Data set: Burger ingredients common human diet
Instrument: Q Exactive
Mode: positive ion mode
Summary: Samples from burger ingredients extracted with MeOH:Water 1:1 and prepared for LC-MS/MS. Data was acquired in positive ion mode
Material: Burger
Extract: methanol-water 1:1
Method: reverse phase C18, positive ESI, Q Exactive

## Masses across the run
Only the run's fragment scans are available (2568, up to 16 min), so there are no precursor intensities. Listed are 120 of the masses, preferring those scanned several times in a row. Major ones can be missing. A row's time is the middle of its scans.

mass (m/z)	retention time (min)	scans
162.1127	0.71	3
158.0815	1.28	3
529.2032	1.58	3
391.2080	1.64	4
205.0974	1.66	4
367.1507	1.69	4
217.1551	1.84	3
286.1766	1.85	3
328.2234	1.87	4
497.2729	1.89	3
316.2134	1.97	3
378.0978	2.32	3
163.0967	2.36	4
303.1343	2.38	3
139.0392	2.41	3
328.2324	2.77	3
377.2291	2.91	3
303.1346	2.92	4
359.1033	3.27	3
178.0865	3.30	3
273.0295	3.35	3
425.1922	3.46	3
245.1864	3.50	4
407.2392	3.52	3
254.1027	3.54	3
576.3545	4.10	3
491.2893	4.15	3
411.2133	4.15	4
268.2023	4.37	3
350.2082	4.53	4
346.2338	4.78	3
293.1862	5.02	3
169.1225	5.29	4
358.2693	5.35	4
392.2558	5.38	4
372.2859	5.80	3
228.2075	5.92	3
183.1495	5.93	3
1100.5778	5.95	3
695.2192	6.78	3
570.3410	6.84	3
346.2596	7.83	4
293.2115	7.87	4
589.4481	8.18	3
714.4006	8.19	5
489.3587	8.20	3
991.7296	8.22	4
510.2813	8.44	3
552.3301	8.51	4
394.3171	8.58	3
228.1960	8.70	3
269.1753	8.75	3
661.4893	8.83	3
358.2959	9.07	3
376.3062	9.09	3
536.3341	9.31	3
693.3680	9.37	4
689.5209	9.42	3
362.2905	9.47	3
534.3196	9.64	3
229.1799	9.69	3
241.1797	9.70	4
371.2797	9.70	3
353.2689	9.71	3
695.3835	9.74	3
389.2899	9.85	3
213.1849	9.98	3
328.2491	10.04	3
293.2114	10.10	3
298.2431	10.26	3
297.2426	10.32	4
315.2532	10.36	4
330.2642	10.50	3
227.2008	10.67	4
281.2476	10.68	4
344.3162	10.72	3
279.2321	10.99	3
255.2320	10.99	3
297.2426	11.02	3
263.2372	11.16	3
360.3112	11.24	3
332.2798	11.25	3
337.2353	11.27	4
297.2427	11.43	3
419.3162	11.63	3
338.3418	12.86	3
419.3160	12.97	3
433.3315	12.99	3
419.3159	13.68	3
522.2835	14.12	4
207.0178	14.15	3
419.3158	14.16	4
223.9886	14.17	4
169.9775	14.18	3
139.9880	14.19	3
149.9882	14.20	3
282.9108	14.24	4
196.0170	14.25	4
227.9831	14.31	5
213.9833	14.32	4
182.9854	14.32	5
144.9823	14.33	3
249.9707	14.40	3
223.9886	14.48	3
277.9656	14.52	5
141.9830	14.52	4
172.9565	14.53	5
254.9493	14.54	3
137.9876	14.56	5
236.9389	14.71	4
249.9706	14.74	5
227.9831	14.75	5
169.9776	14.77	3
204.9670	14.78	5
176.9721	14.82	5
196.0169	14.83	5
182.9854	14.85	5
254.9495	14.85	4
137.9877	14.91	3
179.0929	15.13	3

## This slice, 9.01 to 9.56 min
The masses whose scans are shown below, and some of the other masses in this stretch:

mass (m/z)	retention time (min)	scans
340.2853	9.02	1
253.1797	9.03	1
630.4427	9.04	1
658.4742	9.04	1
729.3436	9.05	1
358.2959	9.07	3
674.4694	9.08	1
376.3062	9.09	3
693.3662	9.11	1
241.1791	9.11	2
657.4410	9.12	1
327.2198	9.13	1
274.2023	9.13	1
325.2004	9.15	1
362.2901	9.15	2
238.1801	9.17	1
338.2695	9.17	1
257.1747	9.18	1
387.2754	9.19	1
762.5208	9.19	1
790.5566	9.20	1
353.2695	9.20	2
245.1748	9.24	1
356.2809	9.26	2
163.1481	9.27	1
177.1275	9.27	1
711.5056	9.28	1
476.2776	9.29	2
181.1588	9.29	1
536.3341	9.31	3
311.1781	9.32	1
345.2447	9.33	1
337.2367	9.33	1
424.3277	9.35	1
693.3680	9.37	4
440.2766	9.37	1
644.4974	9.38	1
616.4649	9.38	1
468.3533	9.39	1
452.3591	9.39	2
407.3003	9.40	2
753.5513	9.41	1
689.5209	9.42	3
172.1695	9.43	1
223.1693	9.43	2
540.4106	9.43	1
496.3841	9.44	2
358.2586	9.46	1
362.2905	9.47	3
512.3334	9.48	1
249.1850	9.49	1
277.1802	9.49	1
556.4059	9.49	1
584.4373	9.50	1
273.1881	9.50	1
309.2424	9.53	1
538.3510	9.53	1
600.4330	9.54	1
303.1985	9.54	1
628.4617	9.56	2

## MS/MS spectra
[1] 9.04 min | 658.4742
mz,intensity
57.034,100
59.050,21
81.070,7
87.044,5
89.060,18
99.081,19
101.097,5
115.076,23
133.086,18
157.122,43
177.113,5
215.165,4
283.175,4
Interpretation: C32H68NO12+; most likely C32H64O12 as [M+NH4]+. No structure assigned. Confidence 0.84. Class: Organooxygen compounds.
Peak assignments: 283.175: C12H27O7+; 215.165: C12H23O3+; 177.113: C8H17O4+; 157.122: C9H17O2+; 133.086: C6H13O3+; 115.076: C6H11O2+; 101.097: C6H13O+; 99.081: C6H11O+; 89.060: C4H9O2+; 87.044: C4H7O2+; 81.070: C6H9+; 59.050: C3H7O+; 57.034: C3H5O+

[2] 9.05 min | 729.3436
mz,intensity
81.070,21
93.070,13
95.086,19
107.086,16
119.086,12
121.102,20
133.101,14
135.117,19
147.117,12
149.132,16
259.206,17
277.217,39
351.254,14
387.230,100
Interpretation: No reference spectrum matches. Formula candidates: C37H54NaO13+ 0.13. Low-mass fragments fit 149.132 C11H17+, 147.117 C11H15+, 135.117 C10H15+, 133.101 C10H13+, 121.102 C9H13+, 119.086 C9H11+, 107.086 C8H11+, 95.086 C7H11+, 93.070 C7H9+, 81.070 C6H9+.

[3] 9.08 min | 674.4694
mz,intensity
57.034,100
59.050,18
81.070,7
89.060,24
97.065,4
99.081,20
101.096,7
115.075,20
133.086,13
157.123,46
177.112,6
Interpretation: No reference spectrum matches. Formula candidates: C32H68NO13+ 0.32. Low-mass fragments fit 157.123 C9H17O2+, 133.086 C6H13O3+, 115.075 C6H11O2+, 101.096 C6H13O+, 99.081 C6H11O+, 89.060 C4H9O2+, 81.070 C6H9+, 59.050 C3H7O+, 57.034 C3H5O+.

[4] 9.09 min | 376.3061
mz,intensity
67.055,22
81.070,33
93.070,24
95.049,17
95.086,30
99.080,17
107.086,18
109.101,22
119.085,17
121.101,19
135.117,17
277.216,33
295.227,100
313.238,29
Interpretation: Best ion formula, uncertain: C20H42NO5+. This scan alone may not settle the call. Confidence 0.89.
Peak assignments: 313.238: C18H33O4+; 295.227: C18H31O3+; 277.216: C18H29O2+; 135.117: C10H15+; 121.101: C9H13+; 119.085: C9H11+; 109.101: C8H13+; 107.086: C8H11+; 99.080: C6H11O+; 95.086: C7H11+; 95.049: C6H7O+; 93.070: C7H9+; 81.070: C6H9+; 67.055: C5H7+
Possible structures for C20H38O5 [M+NH4]+ (probability): ethyl 11-(2-butyl-1,3-dioxolan-2-yl)-3-hydroxyundecanoate, CCCCC1(CCCCCCCCC(O)CC(=O)OCC)OCCO1: 0.11; ethyl 3-hydroxy-10-(2-pentyl-1,3-dioxolan-2-yl)decanoate, CCCCCC1(CCCCCCCC(O)CC(=O)OCC)OCCO1: 0.07; 9,13-dihydroxy-12-ethoxy-10-octadecenoic acid, CCCCCC(O)C(C=CC(O)CCCCCCCC(=O)O)OCC: 0.03; something else: 0.79

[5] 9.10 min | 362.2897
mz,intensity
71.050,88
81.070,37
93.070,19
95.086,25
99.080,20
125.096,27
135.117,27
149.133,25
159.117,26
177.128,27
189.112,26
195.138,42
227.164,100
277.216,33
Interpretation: C19H40NO5+; most likely C19H36O5 as [M+NH4]+. No structure assigned. Confidence 0.96. Class: Fatty Acyls.
Peak assignments: 277.216: C18H29O2+; 195.138: C12H19O2+; 189.112: C9H17O4+; 177.128: C12H17O+; 159.117: C12H15+; 149.133: C11H17+; 135.117: C10H15+; 125.096: C8H13O+; 99.080: C6H11O+; 95.086: C7H11+; 93.070: C7H9+; 81.070: C6H9+; 71.050: C4H7O+

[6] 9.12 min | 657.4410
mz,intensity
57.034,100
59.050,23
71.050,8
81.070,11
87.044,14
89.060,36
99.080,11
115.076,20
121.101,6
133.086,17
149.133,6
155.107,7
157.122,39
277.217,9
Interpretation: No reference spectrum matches. Formula candidates: C32H65O13+ 0.54. The first would be C32H64O13 as [M+H]+. Under C32H65O13+: fragments: 277.217 C18H29O2+, 157.122 C9H17O2+, 155.107 C9H15O2+, 149.133 C11H17+, 133.086 C6H13O3+, 121.101 C9H13+, 115.076 C6H11O2+, 99.080 C6H11O+, 89.060 C4H9O2+, 87.044 C4H7O2+, 81.070 C6H9+, 71.050 C4H7O+, 59.050 C3H7O+, 57.034 C3H5O+.

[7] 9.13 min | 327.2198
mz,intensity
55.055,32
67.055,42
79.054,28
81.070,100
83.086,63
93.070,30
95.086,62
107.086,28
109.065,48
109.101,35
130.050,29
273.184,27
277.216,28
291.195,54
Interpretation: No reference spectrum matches. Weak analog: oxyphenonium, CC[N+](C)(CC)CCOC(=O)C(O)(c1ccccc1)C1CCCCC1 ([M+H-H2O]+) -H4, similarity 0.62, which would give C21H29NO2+. No formula scored well. Low-mass fragments fit 109.101 C8H13+, 109.065 C7H9O+, 107.086 C8H11+, 95.086 C7H11+, 93.070 C7H9+, 83.086 C6H11+, 81.070 C6H9+, 79.054 C6H7+, 67.055 C5H7+, 55.055 C4H7+.

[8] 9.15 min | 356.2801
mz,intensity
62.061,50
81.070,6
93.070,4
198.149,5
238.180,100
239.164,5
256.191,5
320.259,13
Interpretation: A weak lead: NAE 18:2;O2, C20H37NO4, [M+H]+. Confidence 0.69.
Peak assignments: 320.259: C20H34NO2+ loss of 2 H2O; 256.191: C14H26NO3+; 239.164: C14H23O3+; 238.180: C14H24NO2+; 198.149: C11H20NO2+; 93.070: C7H9+; 81.070: C6H9+; 62.061: C2H8NO+

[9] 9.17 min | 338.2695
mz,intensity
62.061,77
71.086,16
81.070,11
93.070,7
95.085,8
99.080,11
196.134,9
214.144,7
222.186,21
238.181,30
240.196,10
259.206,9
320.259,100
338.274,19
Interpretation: A weak lead: NAE 18:3;O, C20H35NO3, [M+H]+. Confidence 0.68.
Peak assignments: 320.259: C20H34NO2+ loss of H2O; 259.206: C18H27O+; 240.196: C14H26NO2+ loss of C6H10O; 238.181: C14H24NO2+; 222.186: C14H24NO+; 214.144: C11H20NO3+; 196.134: C11H18NO2+; 99.080: C6H11O+; 95.085: C7H11+; 93.070: C7H9+; 81.070: C6H9+; 71.086: C5H11+; 62.061: C2H8NO+

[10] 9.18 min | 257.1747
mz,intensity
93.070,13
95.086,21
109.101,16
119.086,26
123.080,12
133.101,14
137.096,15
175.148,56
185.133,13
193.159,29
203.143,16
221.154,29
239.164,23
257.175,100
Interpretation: A weak lead: FA 14:2;O2, C14H24O4, [M+H]+. Confidence 0.66.
Peak assignments: 257.175: C14H25O4+ precursor; 239.164: C14H23O3+ loss of H2O; 221.154: C14H21O2+ loss of 2 H2O; 203.143: C14H19O+ loss of 3 H2O; 193.159: C13H21O+ loss of CH2O2 + H2O; 185.133: C14H17+; 175.148: C13H19+; 137.096: C9H13O+; 133.101: C10H13+; 123.080: C8H11O+; 119.086: C9H11+; 109.101: C8H13+; 95.086: C7H11+; 93.070: C7H9+

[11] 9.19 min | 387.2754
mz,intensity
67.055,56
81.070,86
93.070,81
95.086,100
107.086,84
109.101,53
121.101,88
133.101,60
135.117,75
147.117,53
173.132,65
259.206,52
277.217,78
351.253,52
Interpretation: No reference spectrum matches. Formula candidates: C22H35N4O2+ 0.13. Losses from the precursor: 2 H2O to 351.253. Low-mass fragments fit 173.132 C13H17+, 147.117 C11H15+, 135.117 C10H15+, 133.101 C10H13+, 121.101 C9H13+, 109.101 C8H13+, 107.086 C8H11+, 95.086 C7H11+, 93.070 C7H9+, 81.070 C6H9+, 67.055 C5H7+.

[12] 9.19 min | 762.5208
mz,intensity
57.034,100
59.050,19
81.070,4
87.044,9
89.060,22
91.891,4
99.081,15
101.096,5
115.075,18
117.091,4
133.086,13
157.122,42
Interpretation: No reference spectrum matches. No formula scored well. Low-mass fragments fit 157.122 C9H17O2+, 133.086 C6H13O3+, 115.075 C6H11O2+, 99.081 C6H11O+, 89.060 C4H9O2+, 87.044 C4H7O2+, 59.050 C3H7O+, 57.034 C3H5O+.

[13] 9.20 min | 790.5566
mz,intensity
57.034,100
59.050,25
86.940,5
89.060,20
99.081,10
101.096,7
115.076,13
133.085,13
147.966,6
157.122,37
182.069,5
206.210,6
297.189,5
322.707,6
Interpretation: C38H80NO15+; most likely C38H76O15 as [M+NH4]+. No structure assigned. Confidence 0.81.
Peak assignments: 157.122: C9H17O2+; 133.085: C6H13O3+; 115.076: C6H11O2+; 101.096: C6H13O+; 99.081: C6H11O+; 89.060: C4H9O2+; 59.050: C3H7O+; 57.034: C3H5O+

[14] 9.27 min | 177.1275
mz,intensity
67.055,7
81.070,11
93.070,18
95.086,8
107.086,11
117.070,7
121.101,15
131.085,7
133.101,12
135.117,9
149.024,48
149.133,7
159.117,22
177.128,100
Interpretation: Composition C12H17O+; not identified further. Confidence 1.00.
Peak assignments: 177.128: C12H17O+ precursor; 159.117: C12H15+ loss of H2O; 149.133: C11H17+ loss of CO; 135.117: C10H15+ loss of C2H2O; 133.101: C10H13+ loss of C2H4O; 131.085: C10H11+ loss of C2H6O; 121.101: C9H13+ loss of C3H4O; 117.070: C9H9+ loss of C3H8O; 107.086: C8H11+ loss of C4H6O; 95.086: C7H11+ loss of C5H6O; 93.070: C7H9+ loss of C5H8O; 81.070: C6H9+ loss of C6H8O; 67.055: C5H7+

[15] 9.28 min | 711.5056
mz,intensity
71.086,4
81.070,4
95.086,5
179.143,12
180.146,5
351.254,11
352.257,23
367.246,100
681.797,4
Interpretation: Best ion formula, uncertain: C38H72NaO10+. This ion alone may not settle the call. Confidence 0.66.
Peak assignments: 367.246: C19H36NaO5+; 351.254: C21H35O4+; 179.143: C12H19O+; 95.086: C7H11+; 81.070: C6H9+; 71.086: C5H11+

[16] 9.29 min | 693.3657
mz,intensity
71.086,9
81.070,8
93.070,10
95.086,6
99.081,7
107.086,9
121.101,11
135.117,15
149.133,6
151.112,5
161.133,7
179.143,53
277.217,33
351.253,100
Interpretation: Best ion formula, uncertain: C33H57O15+. Confidence 0.63.
Peak assignments: 351.253: C21H35O4+; 277.217: C18H29O2+; 179.143: C12H19O+; 161.133: C12H17+; 151.112: C10H15O+; 149.133: C11H17+; 135.117: C10H15+; 121.101: C9H13+; 107.086: C8H11+; 99.081: C6H11O+; 95.086: C7H11+; 93.070: C7H9+; 81.070: C6H9+; 71.086: C5H11+

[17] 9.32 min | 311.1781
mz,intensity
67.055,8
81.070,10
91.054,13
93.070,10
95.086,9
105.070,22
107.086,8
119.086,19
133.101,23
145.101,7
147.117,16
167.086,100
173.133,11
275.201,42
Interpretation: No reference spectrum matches. No formula scored well. Losses from the precursor: HCl to 275.201. Low-mass fragments fit 173.133 C13H17+, 147.117 C11H15+, 145.101 C11H13+, 133.101 C10H13+, 119.086 C9H11+, 107.086 C8H11+, 105.070 C8H9+, 95.086 C7H11+, 93.070 C7H9+, 91.054 C7H7+, 81.070 C6H9+, 67.055 C5H7+.

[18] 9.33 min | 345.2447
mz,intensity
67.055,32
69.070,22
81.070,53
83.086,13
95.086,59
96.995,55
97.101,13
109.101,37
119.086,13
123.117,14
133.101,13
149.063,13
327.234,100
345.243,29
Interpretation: Best ion formula, uncertain: C22H33O3+. Confidence 0.80.
Peak assignments: 345.243: C22H33O3+ precursor; 133.101: C10H13+; 123.117: C9H15+; 119.086: C9H11+; 109.101: C8H13+; 97.101: C7H13+; 95.086: C7H11+; 83.086: C6H11+; 81.070: C6H9+; 69.070: C5H9+; 67.055: C5H7+

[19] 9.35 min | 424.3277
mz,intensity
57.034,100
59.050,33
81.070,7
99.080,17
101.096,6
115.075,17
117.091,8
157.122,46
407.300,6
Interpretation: Tentatively C=CCOCC(C)OCC(C)OCC(C)OCC(C)OCC(C)OCC(C)O or a related isomer (C21H42O7, [M+NH4]+). Confidence 0.51. Class: Organooxygen compounds.
Peak assignments: 407.300: C21H43O7+ loss of NH3; 157.122: C9H17O2+; 117.091: C6H13O2+; 115.075: C6H11O2+; 101.096: C6H13O+; 99.080: C6H11O+; 81.070: C6H9+; 59.050: C3H7O+; 57.034: C3H5O+
Possible structures for C21H42O7 [M+NH4]+ (probability): C=CCOCC(C)OCC(C)OCC(C)OCC(C)OCC(C)OCC(C)O: 0.47; C=CCOC(C)COC(C)COC(C)COC(C)COC(C)COC(C)CO (in silico): 0.03; something else: 0.50

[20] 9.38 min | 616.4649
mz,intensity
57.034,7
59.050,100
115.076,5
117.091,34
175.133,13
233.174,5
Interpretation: [M+NH4]+ of C30H62O11, probably PPG (10), CC(O)COC(C)COC(C)COC(C)COC(C)COC(C)COC(C)COC(C)COC(C)COC(C)CO. Confidence 0.81. Class: Organooxygen compounds.
Peak assignments: 233.174: C12H25O4+; 175.133: C9H19O3+; 117.091: C6H13O2+; 115.076: C6H11O2+; 59.050: C3H7O+; 57.034: C3H5O+
Possible structures for C30H62O11 [M+NH4]+ (probability): PPG (10), CC(O)COC(C)COC(C)COC(C)COC(C)COC(C)COC(C)COC(C)COC(C)COC(C)CO: 0.81; CC(O)COC(C)COC(C)COC(C)COC(C)COCC(C)OCC(C)OCC(C)OCC(C)OCC(C)O: 0.06; something else: 0.13

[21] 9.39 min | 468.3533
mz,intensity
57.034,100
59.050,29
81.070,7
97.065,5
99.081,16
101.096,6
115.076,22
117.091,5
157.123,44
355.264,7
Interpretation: C23H50NO8+; most likely C23H46O8 as [M+NH4]+. No structure assigned. Confidence 0.82. Class: Organooxygen compounds.
Peak assignments: 157.123: C9H17O2+; 117.091: C6H13O2+; 115.076: C6H11O2+; 101.096: C6H13O+; 99.081: C6H11O+; 97.065: C6H9O+; 81.070: C6H9+; 59.050: C3H7O+; 57.034: C3H5O+

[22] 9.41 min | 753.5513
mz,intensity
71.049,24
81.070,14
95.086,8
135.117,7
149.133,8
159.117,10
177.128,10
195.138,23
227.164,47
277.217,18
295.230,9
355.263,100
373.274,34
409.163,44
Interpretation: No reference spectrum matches. No formula scored well. Low-mass fragments fit 159.117 C12H15+, 149.133 C11H17+, 135.117 C10H15+, 95.086 C7H11+, 81.070 C6H9+, 71.049 C4H7O+.

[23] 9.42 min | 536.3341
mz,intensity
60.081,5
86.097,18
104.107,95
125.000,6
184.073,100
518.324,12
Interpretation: A weak lead: LPC 18:2;O, C26H50NO8P, [M+H]+. Confidence 0.95.
Peak assignments: 518.324: C26H49NO7P+ loss of H2O; 184.073: C5H15NO4P+; 125.000: C2H6O4P+; 104.107: C5H14NO+; 86.097: C5H12N+; 60.081: C3H10N+

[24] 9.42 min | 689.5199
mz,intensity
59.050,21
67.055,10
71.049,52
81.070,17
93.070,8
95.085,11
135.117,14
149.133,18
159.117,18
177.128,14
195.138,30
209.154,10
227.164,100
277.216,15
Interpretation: Best ion formula, uncertain: C38H73O10+. Confidence 0.75.
Peak assignments: 277.216: C18H29O2+; 227.164: C13H23O3+; 209.154: C13H21O2+; 195.138: C12H19O2+; 177.128: C12H17O+; 159.117: C12H15+; 149.133: C11H17+; 135.117: C10H15+; 95.085: C7H11+; 93.070: C7H9+; 81.070: C6H9+; 71.049: C4H7O+; 67.055: C5H7+; 59.050: C3H7O+

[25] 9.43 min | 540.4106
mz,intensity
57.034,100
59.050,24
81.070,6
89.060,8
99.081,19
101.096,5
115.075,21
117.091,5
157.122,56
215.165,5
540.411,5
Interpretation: C27H58NO9+; most likely C27H54O9 as [M+NH4]+. No structure assigned. Confidence 0.89. Class: Organooxygen compounds.
Peak assignments: 540.411: C27H58NO9+ precursor; 215.165: C12H23O3+; 157.122: C9H17O2+; 117.091: C6H13O2+; 115.075: C6H11O2+; 101.096: C6H13O+; 99.081: C6H11O+; 89.060: C4H9O2+; 81.070: C6H9+; 59.050: C3H7O+; 57.034: C3H5O+
Possible structures for C27H54O9 [M+NH4]+ (probability): C=CCOCC(C)OCC(C)OCC(C)OCC(C)OCC(C)OCC(C)OCC(C)OCC(C)O (in silico): 0.19; C=CCOC(C)COC(C)COC(C)COC(C)COC(C)COC(C)COC(C)COC(C)CO (in silico): 0.03; something else: 0.78

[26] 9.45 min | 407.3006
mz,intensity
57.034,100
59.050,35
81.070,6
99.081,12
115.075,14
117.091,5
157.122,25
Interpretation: Appears at about the same time as scan 19, and the two masses fit one molecule, C21H42O7, as [M+NH4]+ there and [M+H]+ here. [M+H]+ of C21H42O7; best candidate, uncertain: C=CCOCC(C)OCC(C)OCC(C)OCC(C)OCC(C)OCC(C)O. Confidence 0.55. Class: Organooxygen compounds.
Peak assignments: 157.122: C9H17O2+; 117.091: C6H13O2+; 115.075: C6H11O2+; 99.081: C6H11O+; 81.070: C6H9+; 59.050: C3H7O+; 57.034: C3H5O+
Possible structures for C21H42O7 [M+H]+ (probability): C=CCOCC(C)OCC(C)OCC(C)OCC(C)OCC(C)OCC(C)O: 0.55; something else: 0.45

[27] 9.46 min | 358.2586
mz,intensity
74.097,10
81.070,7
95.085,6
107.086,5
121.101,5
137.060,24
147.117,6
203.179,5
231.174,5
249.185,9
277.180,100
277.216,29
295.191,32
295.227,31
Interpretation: Tentatively COC(=O)CCCCCCCCCCC1(OC)OC(=O)C(C)=C1C or a related isomer (C19H32O5, [M+NH4]+). Confidence 0.56.
Peak assignments: 295.227: C18H31O3+ loss of CH5NO2; 295.191: C17H27O4+; 277.216: C18H29O2+; 277.180: C17H25O3+; 249.185: C16H25O2+; 231.174: C16H23O+; 147.117: C11H15+; 137.060: C8H9O2+; 121.101: C9H13+; 107.086: C8H11+; 95.085: C7H11+; 81.070: C6H9+

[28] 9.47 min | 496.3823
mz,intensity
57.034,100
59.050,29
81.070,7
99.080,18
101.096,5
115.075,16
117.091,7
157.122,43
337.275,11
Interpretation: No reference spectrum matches. Formula candidates: C29H54NO3S+ 0.81. The first would be C29H53NO3S as [M+H]+. Under C29H54NO3S+: fragment formulas: 337.275 C21H37O3+, 157.122 C9H17O2+, 117.091 C6H13O2+, 115.075 C6H11O2+, 101.096 C6H13O+, 99.080 C6H11O+, 81.070 C6H9+, 59.050 C3H7O+, 57.034 C3H5O+.

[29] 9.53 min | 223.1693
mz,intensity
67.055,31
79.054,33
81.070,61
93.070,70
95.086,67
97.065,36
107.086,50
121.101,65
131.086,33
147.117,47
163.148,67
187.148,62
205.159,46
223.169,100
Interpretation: Composition C14H23O2+; not identified further. Confidence 1.00.
Peak assignments: 223.169: C14H23O2+ precursor; 205.159: C14H21O+ loss of H2O; 187.148: C14H19+ loss of 2 H2O; 163.148: C12H19+ loss of C2H4O2; 147.117: C11H15+ loss of C3H8O2; 121.101: C9H13+; 107.086: C8H11+; 97.065: C6H9O+; 95.086: C7H11+; 93.070: C7H9+; 81.070: C6H9+; 79.054: C6H7+; 67.055: C5H7+

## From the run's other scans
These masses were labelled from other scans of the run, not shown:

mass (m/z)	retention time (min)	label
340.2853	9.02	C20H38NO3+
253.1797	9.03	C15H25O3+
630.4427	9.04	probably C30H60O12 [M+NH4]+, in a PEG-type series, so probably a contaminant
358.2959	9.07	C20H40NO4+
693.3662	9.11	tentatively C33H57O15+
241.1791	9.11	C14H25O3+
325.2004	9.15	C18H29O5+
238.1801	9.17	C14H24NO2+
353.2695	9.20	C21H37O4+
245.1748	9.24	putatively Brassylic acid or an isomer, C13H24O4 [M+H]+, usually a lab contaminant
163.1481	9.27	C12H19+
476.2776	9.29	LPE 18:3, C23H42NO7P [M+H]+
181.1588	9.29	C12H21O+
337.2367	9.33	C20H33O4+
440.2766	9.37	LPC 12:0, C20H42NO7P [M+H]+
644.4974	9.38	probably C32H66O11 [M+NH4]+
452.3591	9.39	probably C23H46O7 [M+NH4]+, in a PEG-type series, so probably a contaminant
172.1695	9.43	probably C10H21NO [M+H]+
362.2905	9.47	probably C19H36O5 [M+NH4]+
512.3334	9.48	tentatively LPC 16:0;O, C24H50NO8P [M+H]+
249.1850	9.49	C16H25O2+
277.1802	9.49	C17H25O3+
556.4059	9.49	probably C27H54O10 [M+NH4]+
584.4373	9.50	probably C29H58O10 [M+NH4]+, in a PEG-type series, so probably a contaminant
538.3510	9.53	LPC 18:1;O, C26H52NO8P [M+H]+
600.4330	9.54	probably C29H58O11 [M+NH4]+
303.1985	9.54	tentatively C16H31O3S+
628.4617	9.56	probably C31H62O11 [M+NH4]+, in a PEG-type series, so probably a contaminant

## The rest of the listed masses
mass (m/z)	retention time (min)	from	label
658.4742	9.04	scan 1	probably C32H64O12 [M+NH4]+, in a PEG-type series, so probably a contaminant
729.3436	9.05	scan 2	unlabelled
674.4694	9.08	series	probably an ethoxylated polymer, in a series 44.026 Da apart in neutral mass
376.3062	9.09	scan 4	tentatively C20H42NO5+
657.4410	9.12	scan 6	unlabelled
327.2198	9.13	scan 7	unlabelled
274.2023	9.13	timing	probably [M+NH4]+ of the molecule that gives 257.1747 (tentatively FA 14:2;O2)
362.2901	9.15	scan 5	probably C19H36O5 [M+NH4]+
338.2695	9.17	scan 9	tentatively NAE 18:3;O, C20H35NO3 [M+H]+
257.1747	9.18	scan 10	tentatively FA 14:2;O2, C14H24O4 [M+H]+
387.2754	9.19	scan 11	unlabelled
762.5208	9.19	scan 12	unlabelled
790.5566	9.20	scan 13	probably C38H76O15 [M+NH4]+
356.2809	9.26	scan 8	tentatively NAE 18:2;O2, C20H37NO4 [M+H]+
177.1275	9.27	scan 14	C12H17O+
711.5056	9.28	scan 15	tentatively C38H72NaO10+
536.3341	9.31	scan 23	tentatively LPC 18:2;O, C26H50NO8P [M+H]+
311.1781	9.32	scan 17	unlabelled
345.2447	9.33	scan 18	tentatively C22H33O3+
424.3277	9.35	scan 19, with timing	probably [M+NH4]+ of the molecule that gives 407.3003 (tentatively C=CCOCC(C)OCC(C)OCC(C)OCC(C)OCC(C)OCC(C)O), usually a lab contaminant
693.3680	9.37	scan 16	tentatively C33H57O15+
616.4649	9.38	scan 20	likely PPG (10), C30H62O11 [M+NH4]+, usually a lab contaminant
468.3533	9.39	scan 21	probably C23H46O8 [M+NH4]+
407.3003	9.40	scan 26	tentatively C=CCOCC(C)OCC(C)OCC(C)OCC(C)OCC(C)OCC(C)O, C21H42O7 [M+H]+, usually a lab contaminant
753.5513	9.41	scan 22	unlabelled
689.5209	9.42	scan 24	tentatively C38H73O10+
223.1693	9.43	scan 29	C14H23O2+
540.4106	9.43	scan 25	probably C27H54O9 [M+NH4]+, in a PEG-type series, so probably a contaminant
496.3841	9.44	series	probably an ethoxylated polymer, in a series 44.026 Da apart in neutral mass
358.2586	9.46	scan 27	tentatively COC(=O)CCCCCCCCCCC1(OC)OC(=O)C(C)=C1C or an isomer, C19H32O5 [M+NH4]+
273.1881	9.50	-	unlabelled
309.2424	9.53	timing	probably [M+H-2H2O]+ of the molecule that gives 362.2905 (C19H36O5)

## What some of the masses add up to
- At 9.18 min, 2 masses probably come from one molecule, tentatively FA 14:2;O2 (C14H24O4): 257.1747 [M+H]+ and 274.2023 [M+NH4]+.
- At 9.40 min, 2 masses probably come from one molecule, tentatively C=CCOCC(C)OCC(C)OCC(C)OCC(C)OCC(C)OCC(C)O (C21H42O7), usually a lab contaminant: 407.3003 [M+H]+ and 424.3277 [M+NH4]+.
- At 9.47 min, 2 masses probably come from one molecule, C19H36O5: 362.2905 [M+NH4]+ and 309.2424 [M+H-2H2O]+.